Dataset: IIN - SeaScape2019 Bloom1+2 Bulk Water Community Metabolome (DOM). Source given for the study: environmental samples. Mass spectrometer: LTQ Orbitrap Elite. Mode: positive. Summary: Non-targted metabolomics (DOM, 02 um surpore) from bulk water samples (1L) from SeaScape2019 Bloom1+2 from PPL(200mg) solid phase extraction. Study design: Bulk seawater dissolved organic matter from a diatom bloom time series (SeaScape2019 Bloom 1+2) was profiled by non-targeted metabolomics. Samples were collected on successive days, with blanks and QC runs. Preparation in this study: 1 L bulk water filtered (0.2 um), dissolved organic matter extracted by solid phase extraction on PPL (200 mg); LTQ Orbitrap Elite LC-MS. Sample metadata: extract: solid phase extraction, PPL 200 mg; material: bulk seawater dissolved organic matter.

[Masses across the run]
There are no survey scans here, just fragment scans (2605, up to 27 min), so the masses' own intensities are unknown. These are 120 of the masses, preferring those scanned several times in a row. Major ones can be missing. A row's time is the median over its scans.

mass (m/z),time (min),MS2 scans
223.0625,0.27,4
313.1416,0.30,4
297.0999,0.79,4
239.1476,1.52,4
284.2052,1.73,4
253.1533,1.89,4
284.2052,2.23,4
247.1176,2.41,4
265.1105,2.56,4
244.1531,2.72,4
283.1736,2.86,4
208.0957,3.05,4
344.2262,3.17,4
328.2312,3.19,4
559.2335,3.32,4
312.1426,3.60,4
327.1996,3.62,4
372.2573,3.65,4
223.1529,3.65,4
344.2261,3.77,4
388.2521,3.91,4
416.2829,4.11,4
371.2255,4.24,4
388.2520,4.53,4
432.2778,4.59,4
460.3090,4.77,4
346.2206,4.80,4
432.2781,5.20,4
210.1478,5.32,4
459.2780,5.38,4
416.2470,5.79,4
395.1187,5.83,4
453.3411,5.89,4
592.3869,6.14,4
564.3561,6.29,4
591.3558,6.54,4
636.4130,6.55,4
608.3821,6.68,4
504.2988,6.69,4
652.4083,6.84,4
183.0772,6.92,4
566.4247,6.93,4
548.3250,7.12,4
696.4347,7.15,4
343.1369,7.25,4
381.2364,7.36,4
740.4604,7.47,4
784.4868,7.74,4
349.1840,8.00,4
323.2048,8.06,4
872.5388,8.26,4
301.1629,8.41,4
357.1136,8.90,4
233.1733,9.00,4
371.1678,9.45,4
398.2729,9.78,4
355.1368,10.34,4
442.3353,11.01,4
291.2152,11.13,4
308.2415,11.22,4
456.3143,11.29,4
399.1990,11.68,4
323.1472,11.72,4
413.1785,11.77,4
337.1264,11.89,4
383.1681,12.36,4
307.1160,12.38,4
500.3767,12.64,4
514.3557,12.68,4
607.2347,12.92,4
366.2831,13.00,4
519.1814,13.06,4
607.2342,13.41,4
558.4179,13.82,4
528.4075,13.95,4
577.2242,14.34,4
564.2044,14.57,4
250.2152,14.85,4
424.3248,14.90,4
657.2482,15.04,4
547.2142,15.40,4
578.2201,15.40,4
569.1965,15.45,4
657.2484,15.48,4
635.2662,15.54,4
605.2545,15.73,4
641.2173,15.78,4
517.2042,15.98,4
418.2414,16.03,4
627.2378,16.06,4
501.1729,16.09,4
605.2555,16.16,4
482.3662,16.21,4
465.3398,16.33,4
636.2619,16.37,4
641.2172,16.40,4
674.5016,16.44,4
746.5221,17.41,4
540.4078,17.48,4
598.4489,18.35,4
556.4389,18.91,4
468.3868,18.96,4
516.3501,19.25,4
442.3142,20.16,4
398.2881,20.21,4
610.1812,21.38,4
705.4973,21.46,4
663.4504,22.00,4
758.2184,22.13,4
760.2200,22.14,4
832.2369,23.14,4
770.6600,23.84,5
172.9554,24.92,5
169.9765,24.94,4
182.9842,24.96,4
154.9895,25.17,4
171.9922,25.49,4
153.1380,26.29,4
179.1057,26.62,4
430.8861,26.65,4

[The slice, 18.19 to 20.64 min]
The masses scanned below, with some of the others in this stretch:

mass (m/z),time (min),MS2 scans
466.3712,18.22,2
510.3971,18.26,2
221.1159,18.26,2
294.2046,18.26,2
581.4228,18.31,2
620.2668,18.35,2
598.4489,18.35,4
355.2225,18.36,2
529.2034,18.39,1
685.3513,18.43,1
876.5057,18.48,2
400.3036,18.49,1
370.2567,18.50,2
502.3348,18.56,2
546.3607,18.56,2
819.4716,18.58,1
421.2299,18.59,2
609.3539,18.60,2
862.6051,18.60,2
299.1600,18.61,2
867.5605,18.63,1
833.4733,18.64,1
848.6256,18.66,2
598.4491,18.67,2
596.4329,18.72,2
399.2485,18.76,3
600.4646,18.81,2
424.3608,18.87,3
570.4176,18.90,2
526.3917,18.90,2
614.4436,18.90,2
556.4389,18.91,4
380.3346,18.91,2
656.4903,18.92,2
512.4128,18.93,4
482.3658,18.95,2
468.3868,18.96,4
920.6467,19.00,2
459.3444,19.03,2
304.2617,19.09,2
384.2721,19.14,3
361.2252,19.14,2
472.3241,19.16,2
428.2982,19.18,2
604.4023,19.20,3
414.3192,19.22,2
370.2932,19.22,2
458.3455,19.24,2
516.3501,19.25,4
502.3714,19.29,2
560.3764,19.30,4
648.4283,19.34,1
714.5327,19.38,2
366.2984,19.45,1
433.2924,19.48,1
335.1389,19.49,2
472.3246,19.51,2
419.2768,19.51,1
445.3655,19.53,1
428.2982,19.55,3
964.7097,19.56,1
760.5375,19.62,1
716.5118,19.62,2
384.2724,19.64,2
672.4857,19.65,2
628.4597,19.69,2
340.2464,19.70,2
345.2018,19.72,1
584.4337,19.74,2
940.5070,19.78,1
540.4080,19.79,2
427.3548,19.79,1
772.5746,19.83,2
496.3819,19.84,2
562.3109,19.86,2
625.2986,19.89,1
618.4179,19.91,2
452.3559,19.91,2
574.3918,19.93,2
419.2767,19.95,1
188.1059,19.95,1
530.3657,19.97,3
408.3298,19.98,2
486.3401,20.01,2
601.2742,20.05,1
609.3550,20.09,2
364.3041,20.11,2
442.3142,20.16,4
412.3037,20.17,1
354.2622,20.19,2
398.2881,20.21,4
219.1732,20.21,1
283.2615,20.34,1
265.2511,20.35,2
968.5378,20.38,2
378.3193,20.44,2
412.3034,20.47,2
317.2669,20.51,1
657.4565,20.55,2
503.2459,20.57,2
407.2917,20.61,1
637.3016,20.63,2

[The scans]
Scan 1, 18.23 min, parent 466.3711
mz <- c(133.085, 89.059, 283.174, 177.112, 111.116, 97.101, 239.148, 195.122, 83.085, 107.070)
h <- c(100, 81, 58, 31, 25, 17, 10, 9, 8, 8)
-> C24H52NO7+; most likely C24H48O7 as [M+NH4]+. No structure assigned. Confidence 0.98. Likely class: Organooxygen compounds.
Peak formulas, by exact mass: 283.174 C12H27O7+ | 239.148 C10H23O6+ | 195.122 C8H19O5+ | 111.116 C8H15+ | 107.070 C4H11O3+ | 97.101 C7H13+ | 83.085 C6H11+
Possible structures for C24H48O7 [M+NH4]+ (probability): CCCCCCCCCCC=COCCOCCOCCOCCOCCOCCO (in silico) 8% | OCCOCCOCCOCCOCCOCCOC1CCCCCCCCCCC1 (in silico) 5% | none of these 87%

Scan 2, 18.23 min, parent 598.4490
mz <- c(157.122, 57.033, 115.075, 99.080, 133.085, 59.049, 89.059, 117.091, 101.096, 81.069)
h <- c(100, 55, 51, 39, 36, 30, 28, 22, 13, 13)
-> C30H64NO10+; most likely C30H60O10 as [M+NH4]+. No structure assigned. Confidence 0.91. Likely class: Organooxygen compounds.
Peak formulas, by exact mass: 157.122 C9H17O2+ | 133.085 C6H13O3+ | 117.091 C6H13O2+ | 115.075 C6H11O2+ | 101.096 C6H13O+ | 99.080 C6H11O+ | 89.059 C4H9O2+ | 81.069 C6H9+ | 59.049 C3H7O+ | 57.033 C3H5O+
Possible structures for C30H60O10 [M+NH4]+ (probability): C=CCOCC(C)OCC(C)OCC(C)OCC(C)OCC(C)OCC(C)OCC(C)OCC(C)OCC(C)O (in silico) 18% | C=CCOC(C)COC(C)COC(C)COC(C)COC(C)COC(C)COC(C)COC(C)COC(C)CO (in silico) 5% | none of these 77%

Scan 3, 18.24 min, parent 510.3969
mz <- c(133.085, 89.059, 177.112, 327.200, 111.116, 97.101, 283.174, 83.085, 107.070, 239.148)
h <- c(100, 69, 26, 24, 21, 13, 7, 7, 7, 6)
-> C26H56NO8+; most likely C26H52O8 as [M+NH4]+. No structure assigned. Confidence 0.97.
Peak formulas, by exact mass: 327.200 C14H31O8+ | 283.174 C12H27O7+ | 239.148 C10H23O6+ | 177.112 C8H17O4+ | 133.085 C6H13O3+ | 111.116 C8H15+ | 107.070 C4H11O3+ | 97.101 C7H13+ | 89.059 C4H9O2+ | 83.085 C6H11+
Possible structures for C26H52O8 [M+NH4]+ (probability): CCCCCCCCC=CCCOCCOCCOCCOCCOCCOCCOCCO (in silico) 12% | 2-decyl-1,4,7,10,13,16,19,22-octaoxacyclotetracosane, CCCCCCCCCCC1COCCOCCOCCOCCOCCOCCOCCO1 5% | none of these 83%

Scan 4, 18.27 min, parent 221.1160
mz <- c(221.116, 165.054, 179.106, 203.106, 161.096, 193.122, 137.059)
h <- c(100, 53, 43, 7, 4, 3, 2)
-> The ion is C13H17O3+. Confidence 1.00.
Peak formulas, by exact mass: 221.116 C13H17O3+ precursor | 203.106 C13H15O2+ (H2O lost) | 193.122 C12H17O2+ (CO lost) | 179.106 C11H15O2+ (C2H2O lost) | 165.054 C9H9O3+ (C4H8 lost) | 161.096 C11H13O+ (C2H4O2 lost) | 137.059 C8H9O2+ (C5H8O lost)

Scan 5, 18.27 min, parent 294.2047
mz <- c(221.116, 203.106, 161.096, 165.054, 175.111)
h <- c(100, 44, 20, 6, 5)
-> The ion is C17H28NO3+. Confidence 1.00.
Peak formulas, by exact mass: 221.116 C13H17O3+ (C4H11N lost) | 175.111 C12H15O+ | 165.054 C9H9O3+ | 161.096 C11H13O+

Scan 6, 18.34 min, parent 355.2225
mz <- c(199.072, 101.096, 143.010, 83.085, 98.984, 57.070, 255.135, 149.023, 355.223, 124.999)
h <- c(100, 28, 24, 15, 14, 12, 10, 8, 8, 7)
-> C16H36O6P+; most likely C16H35O6P as [M+H]+. No structure assigned. Confidence 0.99.
Peak formulas, by exact mass: 355.223 C16H36O6P+ precursor | 255.135 C10H24O5P+ | 199.072 C6H16O5P+ | 143.010 C2H8O5P+ | 124.999 C2H6O4P+ | 101.096 C6H13O+ | 98.984 H4O4P+ | 83.085 C6H11+ | 57.070 C4H9+
Possible structures for C16H35O6P [M+H]+ (probability): CCCCOCCOP(=O)(OCCCC)OCCOCCCC (in silico) 22% | none of these 78%

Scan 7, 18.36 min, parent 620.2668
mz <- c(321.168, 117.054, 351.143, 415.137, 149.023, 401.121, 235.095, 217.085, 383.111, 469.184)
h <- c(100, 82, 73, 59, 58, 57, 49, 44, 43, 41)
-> C31H42NO12+; most likely C31H38O12 as [M+NH4]+. No structure assigned. Confidence 0.96.
Peak formulas, by exact mass: 469.184 C26H29O8+ | 415.137 C22H23O8+ | 401.121 C21H21O8+ | 383.111 C21H19O7+ | 351.143 C18H23O7+ | 321.168 C18H25O5+ | 235.095 C13H15O4+ | 217.085 C13H13O3+ | 149.023 C8H5O3+ | 117.054 C5H9O3+

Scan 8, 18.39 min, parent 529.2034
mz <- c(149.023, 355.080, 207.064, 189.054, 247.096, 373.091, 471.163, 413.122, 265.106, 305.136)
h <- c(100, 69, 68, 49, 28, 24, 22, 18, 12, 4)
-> C28H33O10+; most likely C28H32O10 as [M+H]+. No structure assigned. Confidence 0.75.
Peak formulas, by exact mass: 471.163 C25H27O9+ (C3H6O lost) | 413.122 C22H21O8+ | 373.091 C19H17O8+ | 355.080 C19H15O7+ | 265.106 C14H17O5+ | 247.096 C14H15O4+ | 207.064 C11H11O4+ | 189.054 C11H9O3+ | 149.023 C8H5O3+

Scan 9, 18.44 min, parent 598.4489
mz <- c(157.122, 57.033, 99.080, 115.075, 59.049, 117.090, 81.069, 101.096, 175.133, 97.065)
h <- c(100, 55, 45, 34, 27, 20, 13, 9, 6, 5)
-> C30H64NO10+; most likely C30H60O10 as [M+NH4]+. No structure assigned. Confidence 0.94.
Peak formulas, by exact mass: 175.133 C9H19O3+ | 157.122 C9H17O2+ | 117.090 C6H13O2+ | 115.075 C6H11O2+ | 101.096 C6H13O+ | 99.080 C6H11O+ | 97.065 C6H9O+ | 81.069 C6H9+ | 59.049 C3H7O+ | 57.033 C3H5O+
Possible structures for C30H60O10 [M+NH4]+ (probability): C=CCOCC(C)OCC(C)OCC(C)OCC(C)OCC(C)OCC(C)OCC(C)OCC(C)OCC(C)O (in silico) 18% | C=CCOC(C)COC(C)COC(C)COC(C)COC(C)COC(C)COC(C)COC(C)COC(C)CO (in silico) 5% | none of these 77%

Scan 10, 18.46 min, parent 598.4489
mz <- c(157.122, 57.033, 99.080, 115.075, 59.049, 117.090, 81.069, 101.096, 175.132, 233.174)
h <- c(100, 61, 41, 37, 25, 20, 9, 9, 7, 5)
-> C30H64NO10+; most likely C30H60O10 as [M+NH4]+. No structure assigned. Confidence 0.94. Likely class: Organooxygen compounds.
Peak formulas, by exact mass: 233.174 C12H25O4+ | 175.132 C9H19O3+ | 157.122 C9H17O2+ | 117.090 C6H13O2+ | 115.075 C6H11O2+ | 101.096 C6H13O+ | 99.080 C6H11O+ | 81.069 C6H9+ | 59.049 C3H7O+ | 57.033 C3H5O+
Possible structures for C30H60O10 [M+NH4]+ (probability): C=CCOCC(C)OCC(C)OCC(C)OCC(C)OCC(C)OCC(C)OCC(C)OCC(C)OCC(C)O (in silico) 18% | C=CCOC(C)COC(C)COC(C)COC(C)COC(C)COC(C)COC(C)COC(C)COC(C)CO (in silico) 5% | none of these 77%

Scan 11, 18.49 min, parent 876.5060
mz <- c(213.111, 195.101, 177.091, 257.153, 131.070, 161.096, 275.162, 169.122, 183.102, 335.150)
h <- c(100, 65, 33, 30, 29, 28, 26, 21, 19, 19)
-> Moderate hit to pectenotoxin 2, CC1=CC(C)CC2(C)CCC(O2)C23CCC(C)(CC(O2)C2OC(C)(CC2=O)C(O)C2CCC4(CCCC(O4)C(C)C(=O)OC4CC(C5(O)OCCC(C)C5O)OC4C=C1)O2)O3; C47H70O14 as [M+NH4]+. The formula is firmer than the structure.
Peak formulas, by exact mass: 335.150 C21H21NO3+• | 275.162 C17H23O3+ | 257.153 C17H21O2+ | 213.111 C11H17O4+ | 195.101 C11H15O3+ | 183.102 C10H15O3+ | 177.091 C11H13O2+ | 169.122 C10H17O2+ | 161.096 C11H13O+

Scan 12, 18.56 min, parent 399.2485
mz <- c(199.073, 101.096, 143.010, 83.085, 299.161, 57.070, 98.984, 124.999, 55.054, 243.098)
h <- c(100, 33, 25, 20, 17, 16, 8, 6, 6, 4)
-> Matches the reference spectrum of Tri(butoxyethyl)phosphate. Formula C18H39O7P, ion [M+H]+, structure CCCCOCCOP(=O)(OCCOCCCC)OCCOCCCC.
Peak formulas, by exact mass: 299.161 C12H28O6P+ | 243.098 C8H20O6P+ | 199.073 C6H16O5P+ | 143.010 C2H8O5P+ | 124.999 C2H6O4P+ | 101.096 C6H13O+ | 98.984 H4O4P+ | 83.085 C6H11+ | 57.070 C4H9+

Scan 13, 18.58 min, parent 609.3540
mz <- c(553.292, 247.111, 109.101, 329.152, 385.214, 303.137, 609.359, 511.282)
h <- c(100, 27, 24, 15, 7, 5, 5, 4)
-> Losses from the precursor: C4H8 to 553.292. Candidate ion formulas, none certain: C40H49O5+ 0.69. Top candidate: [M+H]+ of C40H48O5. If C40H49O5+: assigned ions: 553.292 C36H41O5+, 511.282 C34H39O4+, 385.214 C27H29O2+, 329.152 C23H21O2+, 303.137 C21H19O2+, 247.111 C18H15O+, 109.101 C8H13+. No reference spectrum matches.

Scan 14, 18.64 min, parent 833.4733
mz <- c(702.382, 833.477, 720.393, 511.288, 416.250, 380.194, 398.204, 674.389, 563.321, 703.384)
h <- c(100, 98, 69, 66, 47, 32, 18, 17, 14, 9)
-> C43H66N6NaO9+; most likely C43H66N6O9 as [M+Na]+. No structure assigned. Confidence 0.87.
Peak formulas, by exact mass: 833.477 C43H66N6NaO9+ precursor | 702.382 C37H53N5NaO7+ | 416.250 C21H35N3NaO4+ | 398.204 C20H29N3NaO4+ | 380.194 C20H27N3NaO3+

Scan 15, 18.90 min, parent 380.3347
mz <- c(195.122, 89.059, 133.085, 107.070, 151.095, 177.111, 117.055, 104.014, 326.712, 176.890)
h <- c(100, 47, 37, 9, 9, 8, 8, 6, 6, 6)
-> Tentatively 3,6,9,12-Tetraoxatetracosan-1-ol, CCCCCCCCCCCCOCCOCCOCCOCCO or a related isomer (C20H42O5, [M+NH4]+). Confidence 0.67. Likely class: Organooxygen compounds.
Peak formulas, by exact mass: 195.122 C8H19O5+ | 151.095 C6H15O4+ | 117.055 C5H9O3+ | 107.070 C4H11O3+

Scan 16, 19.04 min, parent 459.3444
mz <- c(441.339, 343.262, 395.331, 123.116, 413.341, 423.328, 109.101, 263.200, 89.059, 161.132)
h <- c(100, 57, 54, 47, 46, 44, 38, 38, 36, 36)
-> Losses from the precursor: CH2O2 to 413.341. Low-mass fragments fit 161.132 C12H17+, 123.116 C9H15+, 109.101 C8H13+, 89.059 C4H9O2+. Often a marker: 89.059 (polyethylene glycol unit); isomers are possible. No formula scored well. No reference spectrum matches.

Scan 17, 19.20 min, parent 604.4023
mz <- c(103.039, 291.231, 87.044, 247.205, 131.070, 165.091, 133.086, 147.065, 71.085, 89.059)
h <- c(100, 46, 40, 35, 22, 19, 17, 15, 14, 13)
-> Tentatively CCCCCCCCCc1ccc(OCCOCCOCCOCCOCCOCCOCCOCC(=O)O)cc1 or a related isomer (C31H54O10, [M+NH4]+). Confidence 0.52.
Peak formulas, by exact mass: 291.231 C19H31O2+ | 247.205 C17H27O+ | 165.091 C10H13O2+ | 147.065 C6H11O4+ | 133.086 C6H13O3+ | 131.070 C6H11O3+ | 103.039 C4H7O3+ | 89.059 C4H9O2+ | 87.044 C4H7O2+ | 71.085 C5H11+
Possible structures for C31H54O10 [M+NH4]+ (probability): CCCCCCCCCc1ccc(OCCOCCOCCOCCOCCOCCOCCOCC(=O)O)cc1 39% | CCC(C)CCC(CC)c1ccc(OCCOCCOCCOCCOCCOCCOCCOCC(=O)O)cc1 5% | CCCCCCC(C)(C)c1ccc(OCCOCCOCCOCCOCCOCCOCCOCC(=O)O)cc1 (in silico) 3% | none of these 53%

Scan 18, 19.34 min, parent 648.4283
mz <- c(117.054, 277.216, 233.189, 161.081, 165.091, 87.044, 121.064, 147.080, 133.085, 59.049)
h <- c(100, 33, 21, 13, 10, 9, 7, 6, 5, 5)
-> C33H62NO11+; most likely C33H58O11 as [M+NH4]+. No structure assigned. Confidence 0.99.
Peak formulas, by exact mass: 277.216 C18H29O2+ | 233.189 C16H25O+ | 165.091 C10H13O2+ | 161.081 C7H13O4+ | 147.080 C10H11O+ | 133.085 C6H13O3+ | 121.064 C8H9O+ | 117.054 C5H9O3+ | 87.044 C4H7O2+ | 59.049 C3H7O+
Possible structures for C33H58O11 [M+NH4]+ (probability): COC(=O)COCCOCCOCCOCCOCCOCCOCCOCCOc1ccc(C(C)(C)CC(C)(C)C)cc1 (in silico) 19% | CCCCCCCCc1ccc(OCCOCCOCCOCCOCCOCCOCCOCCOCC(=O)OC)cc1 4% | none of these 77%

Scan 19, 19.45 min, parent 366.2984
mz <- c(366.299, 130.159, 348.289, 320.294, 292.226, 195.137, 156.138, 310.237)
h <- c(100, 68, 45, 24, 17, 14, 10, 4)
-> C22H40NO3+; most likely C22H39NO3 as [M+H]+. No structure assigned. Confidence 0.91.
Peak formulas, by exact mass: 366.299 C22H40NO3+ precursor | 348.289 C22H38NO2+ (H2O lost) | 320.294 C21H38NO+ (CH2O2 lost) | 310.237 C18H32NO3+ (C4H8 lost) | 292.226 C18H30NO2+ (C4H10O lost) | 195.137 C12H19O2+ | 156.138 C9H18NO+ | 130.159 C8H20N+

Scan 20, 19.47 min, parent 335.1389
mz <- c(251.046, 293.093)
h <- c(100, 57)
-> C18H24O4P+; most likely C18H23O4P as [M+H]+. No structure assigned. Confidence 0.98.
Peak formulas, by exact mass: 293.093 C15H18O4P+ (C3H6 lost) | 251.046 C12H12O4P+ (C6H12 lost)
Possible structures for C18H23O4P [M+H]+ (probability): bis(2-propan-2-ylphenyl) hydrogen phosphate, CC(C)c1ccccc1OP(=O)(O)Oc1ccccc1C(C)C 6% | bis(4-propan-2-ylphenyl) hydrogen phosphate, CC(C)c1ccc(OP(=O)(O)Oc2ccc(C(C)C)cc2)cc1 6% | bis(3-propan-2-ylphenyl) hydrogen phosphate, CC(C)c1cccc(OP(=O)(O)Oc2cccc(C(C)C)c2)c1 6% | none of these 82%

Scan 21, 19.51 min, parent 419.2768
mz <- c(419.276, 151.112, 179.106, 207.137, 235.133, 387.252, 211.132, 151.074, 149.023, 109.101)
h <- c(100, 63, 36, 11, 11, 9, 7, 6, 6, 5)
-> The ion is C25H39O5+. Confidence 0.99.
Peak formulas, by exact mass: 419.276 C25H39O5+ precursor | 387.252 C24H35O4+ (CH4O lost) | 211.132 C12H19O3+ | 207.137 C13H19O2+ | 179.106 C11H15O2+ | 151.112 C10H15O+ | 151.074 C9H11O2+ | 149.023 C8H5O3+ | 109.101 C8H13+

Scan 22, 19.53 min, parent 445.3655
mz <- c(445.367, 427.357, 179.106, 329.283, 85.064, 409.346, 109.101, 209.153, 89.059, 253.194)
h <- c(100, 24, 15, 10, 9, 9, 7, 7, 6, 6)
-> C29H49O3+; most likely C29H48O3 as [M+H]+. No structure assigned. Confidence 0.88.
Peak formulas, by exact mass: 445.367 C29H49O3+ precursor | 427.357 C29H47O2+ (H2O lost) | 409.346 C29H45O+ (2 H2O lost) | 329.283 C23H37O+ | 209.153 C13H21O2+ | 179.106 C11H15O2+ | 109.101 C8H13+ | 85.064 C5H9O+

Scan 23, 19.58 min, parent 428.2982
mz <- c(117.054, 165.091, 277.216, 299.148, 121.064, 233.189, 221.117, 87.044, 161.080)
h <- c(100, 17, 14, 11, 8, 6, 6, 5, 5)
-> C23H42NO6+; most likely C23H38O6 as [M+NH4]+. No structure assigned. Confidence 0.99. Likely class: Benzene and substituted derivatives.
Peak formulas, by exact mass: 299.148 C15H23O6+ | 277.216 C18H29O2+ | 233.189 C16H25O+ | 221.117 C13H17O3+ | 165.091 C10H13O2+ | 161.080 C7H13O4+ | 121.064 C8H9O+ | 117.054 C5H9O3+ | 87.044 C4H7O2+
Possible structures for C23H38O6 [M+NH4]+ (probability): COC(=O)COCCOCCOCCOc1ccc(C(C)(C)CC(C)(C)C)cc1 (in silico) 20% | CCCCCCCCc1ccc(OCCOCCOCCOCC(=O)OC)cc1 4% | none of these 76%

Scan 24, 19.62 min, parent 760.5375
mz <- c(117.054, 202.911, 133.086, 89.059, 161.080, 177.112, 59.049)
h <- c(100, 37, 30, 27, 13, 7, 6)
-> Tentatively CCCCCCCCCCCCOCCOCCOCCOCCOCCOCCOCCOCCOCCOCCOCCOCC(=O)OC or a related isomer (C37H74O14, [M+NH4]+). Confidence 0.50.
Peak formulas, by exact mass: 177.112 C8H17O4+ | 161.080 C7H13O4+ | 133.086 C6H13O3+ | 117.054 C5H9O3+ | 89.059 C4H9O2+ | 59.049 C3H7O+
Possible structures for C37H74O14 [M+NH4]+ (probability): CCCCCCCCCCCCOCCOCCOCCOCCOCCOCCOCCOCCOCCOCCOCCOCC(=O)OC 31% | none of these 69%

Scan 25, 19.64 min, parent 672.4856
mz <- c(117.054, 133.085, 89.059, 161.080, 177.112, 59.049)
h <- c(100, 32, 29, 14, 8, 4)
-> Tentatively CCCCCCCCCCCCOCCOCCOCCOCCOCCOCCOCCOCCOCCOCC(=O)OC or a related isomer (C33H66O12, [M+NH4]+). Confidence 0.69.
Peak formulas, by exact mass: 177.112 C8H17O4+ | 161.080 C7H13O4+ | 133.085 C6H13O3+ | 117.054 C5H9O3+ | 89.059 C4H9O2+ | 59.049 C3H7O+

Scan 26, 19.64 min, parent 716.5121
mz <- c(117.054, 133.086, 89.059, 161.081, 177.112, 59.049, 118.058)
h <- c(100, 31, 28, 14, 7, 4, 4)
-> Tentatively CCCCCCCCCCCCOCCOCCOCCOCCOCCOCCOCCOCCOCCOCCOCC(=O)OC or a related isomer (C35H70O13, [M+NH4]+). Confidence 0.64. Likely class: Carboxylic acids and derivatives.
Peak formulas, by exact mass: 177.112 C8H17O4+ | 161.081 C7H13O4+ | 133.086 C6H13O3+ | 117.054 C5H9O3+ | 89.059 C4H9O2+ | 59.049 C3H7O+

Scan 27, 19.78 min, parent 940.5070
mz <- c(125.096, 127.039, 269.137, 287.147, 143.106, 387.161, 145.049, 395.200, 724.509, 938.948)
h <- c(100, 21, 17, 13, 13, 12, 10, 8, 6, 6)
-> Low-mass fragments fit 143.106 C8H15O2+, 127.039 C6H7O3+, 125.096 C8H13O+. No formula scored well. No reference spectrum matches.

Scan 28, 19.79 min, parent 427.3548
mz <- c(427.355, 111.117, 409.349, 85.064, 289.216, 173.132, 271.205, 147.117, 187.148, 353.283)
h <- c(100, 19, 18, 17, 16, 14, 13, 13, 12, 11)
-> The ion is C29H47O2+. Confidence 0.96.
Peak formulas, by exact mass: 427.355 C29H47O2+ precursor | 353.283 C25H37O+ (C4H10O lost) | 289.216 C19H29O2+ | 271.205 C19H27O+ | 187.148 C14H19+ | 173.132 C13H17+ | 147.117 C11H15+ | 111.117 C8H15+ | 85.064 C5H9O+
Possible structures for C29H46O2 [M+H]+ (probability): CC(C)=CC(=O)CC(C)C1CCC2C3CC=C4C(C)(C)C(O)CCC4(C)C3CCC12C 14% | none of these 86%

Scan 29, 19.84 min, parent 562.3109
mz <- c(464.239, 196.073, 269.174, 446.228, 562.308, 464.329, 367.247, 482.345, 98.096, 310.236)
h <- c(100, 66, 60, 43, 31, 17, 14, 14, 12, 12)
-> Losses from the precursor: HPO3 to 482.345. Candidate ion formulas, none certain: C27H49NO9P+ 0.86; C32H45NNaO6+ 0.09. Top candidate: [M+H]+ of C27H48NO9P. If C27H49NO9P+: assigned ions: 482.345 C27H48NO6+, 464.239 C21H39NO8P+, 446.228 C21H37NO7P+, 367.247 C21H35O5+, 310.236 C18H32NO3+, 269.174 C15H25O4+, 196.073 C6H15NO4P+, 98.096 C6H12N+. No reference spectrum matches.

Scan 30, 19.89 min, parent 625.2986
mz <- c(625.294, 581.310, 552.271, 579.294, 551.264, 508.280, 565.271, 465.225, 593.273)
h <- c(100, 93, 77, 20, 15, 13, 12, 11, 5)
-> Losses from the precursor: CO2 to 581.310, CH2O2 to 579.294. Candidate ion formulas, none certain: C36H41N4O6+ 0.33. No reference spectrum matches.

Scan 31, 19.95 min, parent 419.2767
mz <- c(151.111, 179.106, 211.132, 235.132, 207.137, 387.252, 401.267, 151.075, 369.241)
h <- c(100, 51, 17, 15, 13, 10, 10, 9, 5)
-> The ion is C25H39O5+. Confidence 0.99.
Peak formulas, by exact mass: 401.267 C25H37O4+ (H2O lost) | 387.252 C24H35O4+ (CH4O lost) | 369.241 C24H33O3+ | 235.132 C14H19O3+ | 211.132 C12H19O3+ | 207.137 C13H19O2+ | 179.106 C11H15O2+ | 151.111 C10H15O+ | 151.075 C9H11O2+

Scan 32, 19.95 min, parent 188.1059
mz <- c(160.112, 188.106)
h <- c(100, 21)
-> The ion is C12H14NO+. Confidence 0.99.
Peak formulas, by exact mass: 188.106 C12H14NO+ precursor | 160.112 C11H14N+ (CO lost)

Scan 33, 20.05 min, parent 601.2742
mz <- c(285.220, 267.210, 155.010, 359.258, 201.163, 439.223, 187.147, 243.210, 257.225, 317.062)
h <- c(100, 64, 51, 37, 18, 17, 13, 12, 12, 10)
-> Best ion formula, uncertain: C29H46O11P+. Confidence 0.68.
Peak formulas, by exact mass: 439.223 C23H36O6P+ | 359.258 C23H35O3+ | 317.062 C9H18O10P+ | 285.220 C20H29O+ | 267.210 C20H27+ | 257.225 C19H29+ | 243.210 C18H27+ | 201.163 C15H21+ | 187.147 C14H19+ | 155.010 C3H8O5P+

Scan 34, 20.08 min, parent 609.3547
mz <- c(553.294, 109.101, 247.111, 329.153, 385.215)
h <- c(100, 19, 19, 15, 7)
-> Losses from the precursor: C4H8 to 553.294. Candidate ion formulas, none certain: C40H49O5+ 0.84. Top candidate: [M+H]+ of C40H48O5. If C40H49O5+: assigned ions: 553.294 C36H41O5+, 385.215 C27H29O2+, 329.153 C23H21O2+, 247.111 C18H15O+, 109.101 C8H13+. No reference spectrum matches.

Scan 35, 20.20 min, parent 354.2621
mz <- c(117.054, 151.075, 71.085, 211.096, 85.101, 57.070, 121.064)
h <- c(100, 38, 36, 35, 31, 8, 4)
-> The ion is C20H36NO4+. Confidence 1.00.
Peak formulas, by exact mass: 211.096 C11H15O4+ | 151.075 C9H11O2+ | 121.064 C8H9O+ | 117.054 C5H9O3+ | 85.101 C6H13+ | 71.085 C5H11+ | 57.070 C4H9+

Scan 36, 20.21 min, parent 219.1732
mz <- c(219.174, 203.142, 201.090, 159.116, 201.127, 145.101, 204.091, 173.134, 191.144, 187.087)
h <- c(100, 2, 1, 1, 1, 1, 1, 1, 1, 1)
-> The ion is C15H23O+.

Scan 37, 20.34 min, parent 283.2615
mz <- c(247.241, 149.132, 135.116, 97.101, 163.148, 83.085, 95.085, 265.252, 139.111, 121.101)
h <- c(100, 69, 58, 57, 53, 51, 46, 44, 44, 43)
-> The ion is C18H35O2+. Confidence 1.00.
Peak formulas, by exact mass: 265.252 C18H33O+ (H2O lost) | 247.241 C18H31+ (2 H2O lost) | 149.132 C11H17+ | 139.111 C9H15O+ | 135.116 C10H15+ | 121.101 C9H13+ | 97.101 C7H13+ | 95.085 C7H11+ | 83.085 C6H11+

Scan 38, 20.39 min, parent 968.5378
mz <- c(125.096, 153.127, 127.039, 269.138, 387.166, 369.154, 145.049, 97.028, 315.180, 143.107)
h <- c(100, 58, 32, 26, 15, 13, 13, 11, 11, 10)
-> Best ion formula, uncertain: C46H82NO20+. Confidence 0.67.
Peak formulas, by exact mass: 387.166 C21H25NO6+• | 369.154 C18H25O8+ | 315.180 C16H27O6+ | 269.138 C14H21O5+ | 153.127 C10H17O+ | 145.049 C6H9O4+ | 143.107 C8H15O2+ | 127.039 C6H7O3+ | 125.096 C8H13O+ | 97.028 C5H5O2+

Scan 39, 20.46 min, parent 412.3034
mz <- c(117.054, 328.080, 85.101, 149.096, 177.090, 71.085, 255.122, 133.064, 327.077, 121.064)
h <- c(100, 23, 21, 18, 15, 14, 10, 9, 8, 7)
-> C23H42NO5+; most likely C23H38O5 as [M+NH4]+. No structure assigned. This scan alone may not settle the call. Confidence 0.92.
Peak formulas, by exact mass: 255.122 C13H19O5+ | 177.090 C11H13O2+ | 149.096 C10H13O+ | 133.064 C9H9O+ | 121.064 C8H9O+ | 117.054 C5H9O3+ | 85.101 C6H13+ | 71.085 C5H11+

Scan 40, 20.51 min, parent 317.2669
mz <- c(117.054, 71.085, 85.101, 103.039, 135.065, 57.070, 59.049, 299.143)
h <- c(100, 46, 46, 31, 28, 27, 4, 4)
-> C18H37O4+; most likely C18H36O4 as [M+H]+. No structure assigned. Confidence 0.97.
Peak formulas, by exact mass: 135.065 C5H11O4+ | 117.054 C5H9O3+ | 103.039 C4H7O3+ | 85.101 C6H13+ | 71.085 C5H11+ | 59.049 C3H7O+ | 57.070 C4H9+

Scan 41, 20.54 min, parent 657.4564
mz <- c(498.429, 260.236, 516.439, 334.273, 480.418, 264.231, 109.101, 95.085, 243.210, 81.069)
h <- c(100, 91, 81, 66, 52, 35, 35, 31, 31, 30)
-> Likely the lipid PE-Cer 33:4;O3 (C35H65N2O7P, [M+H]+). Confidence 0.87.
Peak formulas, by exact mass: 516.439 C33H58NO3+ | 498.429 C33H56NO2+ | 480.418 C33H54NO+ | 334.273 C21H36NO2+ | 264.231 C17H30NO+ | 260.236 C18H30N+ | 243.210 C18H27+ | 109.101 C8H13+ | 95.085 C7H11+ | 81.069 C6H9+

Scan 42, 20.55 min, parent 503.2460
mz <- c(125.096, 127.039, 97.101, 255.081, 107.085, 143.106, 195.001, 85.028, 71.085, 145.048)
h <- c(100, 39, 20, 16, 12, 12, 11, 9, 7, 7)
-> C24H39O11+; most likely C24H38O11 as [M+H]+. No structure assigned. Confidence 0.74.
Peak formulas, by exact mass: 145.048 C6H9O4+ | 143.106 C8H15O2+ | 127.039 C6H7O3+ | 125.096 C8H13O+ | 107.085 C8H11+ | 97.101 C7H13+ | 85.028 C4H5O2+ | 71.085 C5H11+

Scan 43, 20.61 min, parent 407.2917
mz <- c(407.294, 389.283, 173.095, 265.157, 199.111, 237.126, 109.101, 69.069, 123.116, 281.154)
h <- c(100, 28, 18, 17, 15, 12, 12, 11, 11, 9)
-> The ion is C28H39O2+. Confidence 0.97.
Peak formulas, by exact mass: 407.294 C28H39O2+ precursor | 389.283 C28H37O+ (H2O lost) | 265.157 C19H21O+ | 237.126 C17H17O+ | 199.111 C14H15O+ | 173.095 C12H13O+ | 123.116 C9H15+ | 109.101 C8H13+ | 69.069 C5H9+

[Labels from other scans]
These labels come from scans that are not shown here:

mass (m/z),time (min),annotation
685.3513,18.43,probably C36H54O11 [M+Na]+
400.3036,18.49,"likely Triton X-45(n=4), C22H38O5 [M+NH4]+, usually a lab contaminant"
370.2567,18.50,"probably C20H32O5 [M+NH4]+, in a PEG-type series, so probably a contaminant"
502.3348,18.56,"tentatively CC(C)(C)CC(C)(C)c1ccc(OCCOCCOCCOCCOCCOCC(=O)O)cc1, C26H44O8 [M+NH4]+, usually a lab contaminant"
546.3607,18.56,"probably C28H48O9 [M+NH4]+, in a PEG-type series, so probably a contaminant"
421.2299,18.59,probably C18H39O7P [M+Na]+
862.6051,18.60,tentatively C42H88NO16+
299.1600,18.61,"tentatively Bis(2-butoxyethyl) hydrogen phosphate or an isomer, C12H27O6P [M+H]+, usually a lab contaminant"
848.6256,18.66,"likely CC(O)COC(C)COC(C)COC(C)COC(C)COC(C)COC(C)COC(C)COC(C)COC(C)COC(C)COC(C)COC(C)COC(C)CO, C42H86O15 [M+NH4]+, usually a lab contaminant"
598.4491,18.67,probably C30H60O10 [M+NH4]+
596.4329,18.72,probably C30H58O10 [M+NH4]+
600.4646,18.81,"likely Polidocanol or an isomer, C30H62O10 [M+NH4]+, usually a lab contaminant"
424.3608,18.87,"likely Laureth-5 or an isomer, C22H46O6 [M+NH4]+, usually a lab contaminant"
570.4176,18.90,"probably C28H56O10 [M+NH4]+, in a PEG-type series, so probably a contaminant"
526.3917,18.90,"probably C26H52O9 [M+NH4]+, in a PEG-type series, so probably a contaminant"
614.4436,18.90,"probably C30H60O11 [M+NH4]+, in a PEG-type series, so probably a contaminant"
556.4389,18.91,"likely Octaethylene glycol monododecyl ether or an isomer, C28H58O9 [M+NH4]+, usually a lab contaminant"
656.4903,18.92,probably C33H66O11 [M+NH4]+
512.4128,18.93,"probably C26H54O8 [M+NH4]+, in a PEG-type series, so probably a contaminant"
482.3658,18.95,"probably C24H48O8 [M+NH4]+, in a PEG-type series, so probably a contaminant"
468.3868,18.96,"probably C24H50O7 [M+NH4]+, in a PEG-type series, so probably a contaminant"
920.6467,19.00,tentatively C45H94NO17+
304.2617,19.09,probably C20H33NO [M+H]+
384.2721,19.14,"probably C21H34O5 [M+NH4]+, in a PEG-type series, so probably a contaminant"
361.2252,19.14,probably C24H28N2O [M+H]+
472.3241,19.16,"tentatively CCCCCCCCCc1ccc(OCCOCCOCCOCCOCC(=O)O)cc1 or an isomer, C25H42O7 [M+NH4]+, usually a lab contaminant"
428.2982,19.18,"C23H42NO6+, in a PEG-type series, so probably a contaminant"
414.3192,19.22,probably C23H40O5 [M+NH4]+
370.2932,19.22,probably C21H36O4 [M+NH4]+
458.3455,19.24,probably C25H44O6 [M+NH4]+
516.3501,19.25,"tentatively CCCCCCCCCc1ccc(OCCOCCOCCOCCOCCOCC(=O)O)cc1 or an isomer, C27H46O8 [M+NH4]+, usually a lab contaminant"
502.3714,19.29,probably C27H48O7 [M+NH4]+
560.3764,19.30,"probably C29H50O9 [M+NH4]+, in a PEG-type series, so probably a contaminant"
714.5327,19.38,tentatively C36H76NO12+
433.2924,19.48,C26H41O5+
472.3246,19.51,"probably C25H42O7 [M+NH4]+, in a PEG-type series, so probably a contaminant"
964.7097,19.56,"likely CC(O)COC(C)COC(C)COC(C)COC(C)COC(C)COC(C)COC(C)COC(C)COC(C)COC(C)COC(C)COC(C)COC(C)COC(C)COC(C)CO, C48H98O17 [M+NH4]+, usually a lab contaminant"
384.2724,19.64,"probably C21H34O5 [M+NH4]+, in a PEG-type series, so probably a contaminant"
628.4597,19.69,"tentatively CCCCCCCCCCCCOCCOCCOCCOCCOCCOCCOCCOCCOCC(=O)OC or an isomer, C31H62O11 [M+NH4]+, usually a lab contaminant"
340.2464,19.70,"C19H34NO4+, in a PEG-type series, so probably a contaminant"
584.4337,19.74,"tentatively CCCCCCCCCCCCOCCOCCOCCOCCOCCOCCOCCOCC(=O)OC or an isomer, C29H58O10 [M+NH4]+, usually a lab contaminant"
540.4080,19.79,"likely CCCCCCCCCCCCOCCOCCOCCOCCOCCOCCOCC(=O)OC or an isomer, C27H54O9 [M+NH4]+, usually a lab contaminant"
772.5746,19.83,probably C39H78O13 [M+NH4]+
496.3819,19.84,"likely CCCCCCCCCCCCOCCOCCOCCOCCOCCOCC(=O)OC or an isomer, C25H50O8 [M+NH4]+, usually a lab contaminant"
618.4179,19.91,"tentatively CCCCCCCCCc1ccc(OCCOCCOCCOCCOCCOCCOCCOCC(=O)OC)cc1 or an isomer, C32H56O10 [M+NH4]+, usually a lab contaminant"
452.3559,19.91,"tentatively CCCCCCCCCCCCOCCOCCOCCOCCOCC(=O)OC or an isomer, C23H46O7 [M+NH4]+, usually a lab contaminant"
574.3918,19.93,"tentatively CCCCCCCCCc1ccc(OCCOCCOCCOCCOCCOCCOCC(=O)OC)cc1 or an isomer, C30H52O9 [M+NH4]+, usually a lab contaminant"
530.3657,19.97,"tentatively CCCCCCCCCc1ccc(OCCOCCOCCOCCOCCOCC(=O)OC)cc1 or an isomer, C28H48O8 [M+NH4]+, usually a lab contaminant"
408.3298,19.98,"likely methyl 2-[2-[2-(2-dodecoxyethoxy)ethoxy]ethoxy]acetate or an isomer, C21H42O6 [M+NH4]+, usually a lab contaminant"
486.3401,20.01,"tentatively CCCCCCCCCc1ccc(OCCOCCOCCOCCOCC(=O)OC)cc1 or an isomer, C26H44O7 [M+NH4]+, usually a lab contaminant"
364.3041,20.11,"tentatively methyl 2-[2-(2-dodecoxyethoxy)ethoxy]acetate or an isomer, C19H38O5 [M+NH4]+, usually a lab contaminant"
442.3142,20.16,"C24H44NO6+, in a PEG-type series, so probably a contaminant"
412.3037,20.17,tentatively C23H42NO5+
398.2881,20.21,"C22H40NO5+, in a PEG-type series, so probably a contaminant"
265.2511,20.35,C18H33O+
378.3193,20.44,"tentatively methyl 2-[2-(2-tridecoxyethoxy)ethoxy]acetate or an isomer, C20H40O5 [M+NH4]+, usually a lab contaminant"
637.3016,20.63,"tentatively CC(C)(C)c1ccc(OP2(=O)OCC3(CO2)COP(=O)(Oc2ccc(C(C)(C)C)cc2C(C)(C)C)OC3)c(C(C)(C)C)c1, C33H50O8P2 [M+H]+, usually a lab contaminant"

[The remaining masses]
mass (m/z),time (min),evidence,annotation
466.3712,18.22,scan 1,probably C24H48O7 [M+NH4]+
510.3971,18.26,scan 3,probably C26H52O8 [M+NH4]+
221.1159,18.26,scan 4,C13H17O3+
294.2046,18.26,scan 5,C17H28NO3+
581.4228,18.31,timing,probably [M+H]+ of the molecule that gives 598.4489 (C30H60O10)
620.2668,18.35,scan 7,probably C31H38O12 [M+NH4]+
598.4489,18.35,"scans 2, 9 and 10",probably C30H60O10 [M+NH4]+
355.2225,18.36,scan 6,probably C16H35O6P [M+H]+
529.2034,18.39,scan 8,probably C28H32O10 [M+H]+
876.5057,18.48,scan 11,"tentatively pectenotoxin 2 or an isomer, C47H70O14 [M+NH4]+"
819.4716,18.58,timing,probably [2M+Na]+ of the molecule that gives 421.2299 (C18H39O7P)
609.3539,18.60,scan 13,unknown
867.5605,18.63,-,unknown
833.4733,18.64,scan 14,probably C43H66N6O9 [M+Na]+
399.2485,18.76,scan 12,"putatively Tri(butoxyethyl)phosphate, C18H39O7P [M+H]+, usually a lab contaminant"
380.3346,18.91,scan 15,"tentatively 3,6,9,12-Tetraoxatetracosan-1-ol or an isomer, C20H42O5 [M+NH4]+, usually a lab contaminant"
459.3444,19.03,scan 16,unknown
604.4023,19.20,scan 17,"tentatively CCCCCCCCCc1ccc(OCCOCCOCCOCCOCCOCCOCCOCC(=O)O)cc1 or an isomer, C31H54O10 [M+NH4]+, usually a lab contaminant"
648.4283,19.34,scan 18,"probably C33H58O11 [M+NH4]+, in a PEG-type series, so probably a contaminant"
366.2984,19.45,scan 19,probably C22H39NO3 [M+H]+
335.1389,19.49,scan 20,probably C18H23O4P [M+H]+
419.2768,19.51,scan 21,C25H39O5+
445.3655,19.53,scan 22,probably C29H48O3 [M+H]+
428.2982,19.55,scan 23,"probably C23H38O6 [M+NH4]+, in a PEG-type series, so probably a contaminant"
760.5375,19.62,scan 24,"tentatively CCCCCCCCCCCCOCCOCCOCCOCCOCCOCCOCCOCCOCCOCCOCCOCC(=O)OC or an isomer, C37H74O14 [M+NH4]+, usually a lab contaminant"
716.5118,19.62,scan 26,"tentatively CCCCCCCCCCCCOCCOCCOCCOCCOCCOCCOCCOCCOCCOCCOCC(=O)OC or an isomer, C35H70O13 [M+NH4]+, usually a lab contaminant"
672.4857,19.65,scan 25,"tentatively CCCCCCCCCCCCOCCOCCOCCOCCOCCOCCOCCOCCOCCOCC(=O)OC or an isomer, C33H66O12 [M+NH4]+, usually a lab contaminant"
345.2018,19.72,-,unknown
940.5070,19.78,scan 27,unknown
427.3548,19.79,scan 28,C29H47O2+
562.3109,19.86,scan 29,unknown
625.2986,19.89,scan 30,unknown
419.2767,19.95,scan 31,C25H39O5+
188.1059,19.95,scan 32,C12H14NO+
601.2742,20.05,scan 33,tentatively C29H46O11P+
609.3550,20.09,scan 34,unknown
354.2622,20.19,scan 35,"C20H36NO4+, in a PEG-type series, so probably a contaminant"
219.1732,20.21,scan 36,probably C15H23O+
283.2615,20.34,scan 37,C18H35O2+
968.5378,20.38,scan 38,tentatively C46H82NO20+
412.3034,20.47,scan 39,probably C23H38O5 [M+NH4]+
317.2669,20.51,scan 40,probably C18H36O4 [M+H]+
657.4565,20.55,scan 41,"likely PE-Cer 33:4;O3, C35H65N2O7P [M+H]+"
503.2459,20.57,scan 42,probably C24H38O11 [M+H]+
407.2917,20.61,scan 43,C28H39O2+

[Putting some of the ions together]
- At 18.35 min, 2 masses probably come from one molecule, C30H60O10: 598.4489 [M+NH4]+ and 581.4228 [M+H]+.
- At 18.59 min, 2 masses probably come from one molecule, C18H39O7P: 421.2299 [M+Na]+ and 819.4716 [2M+Na]+.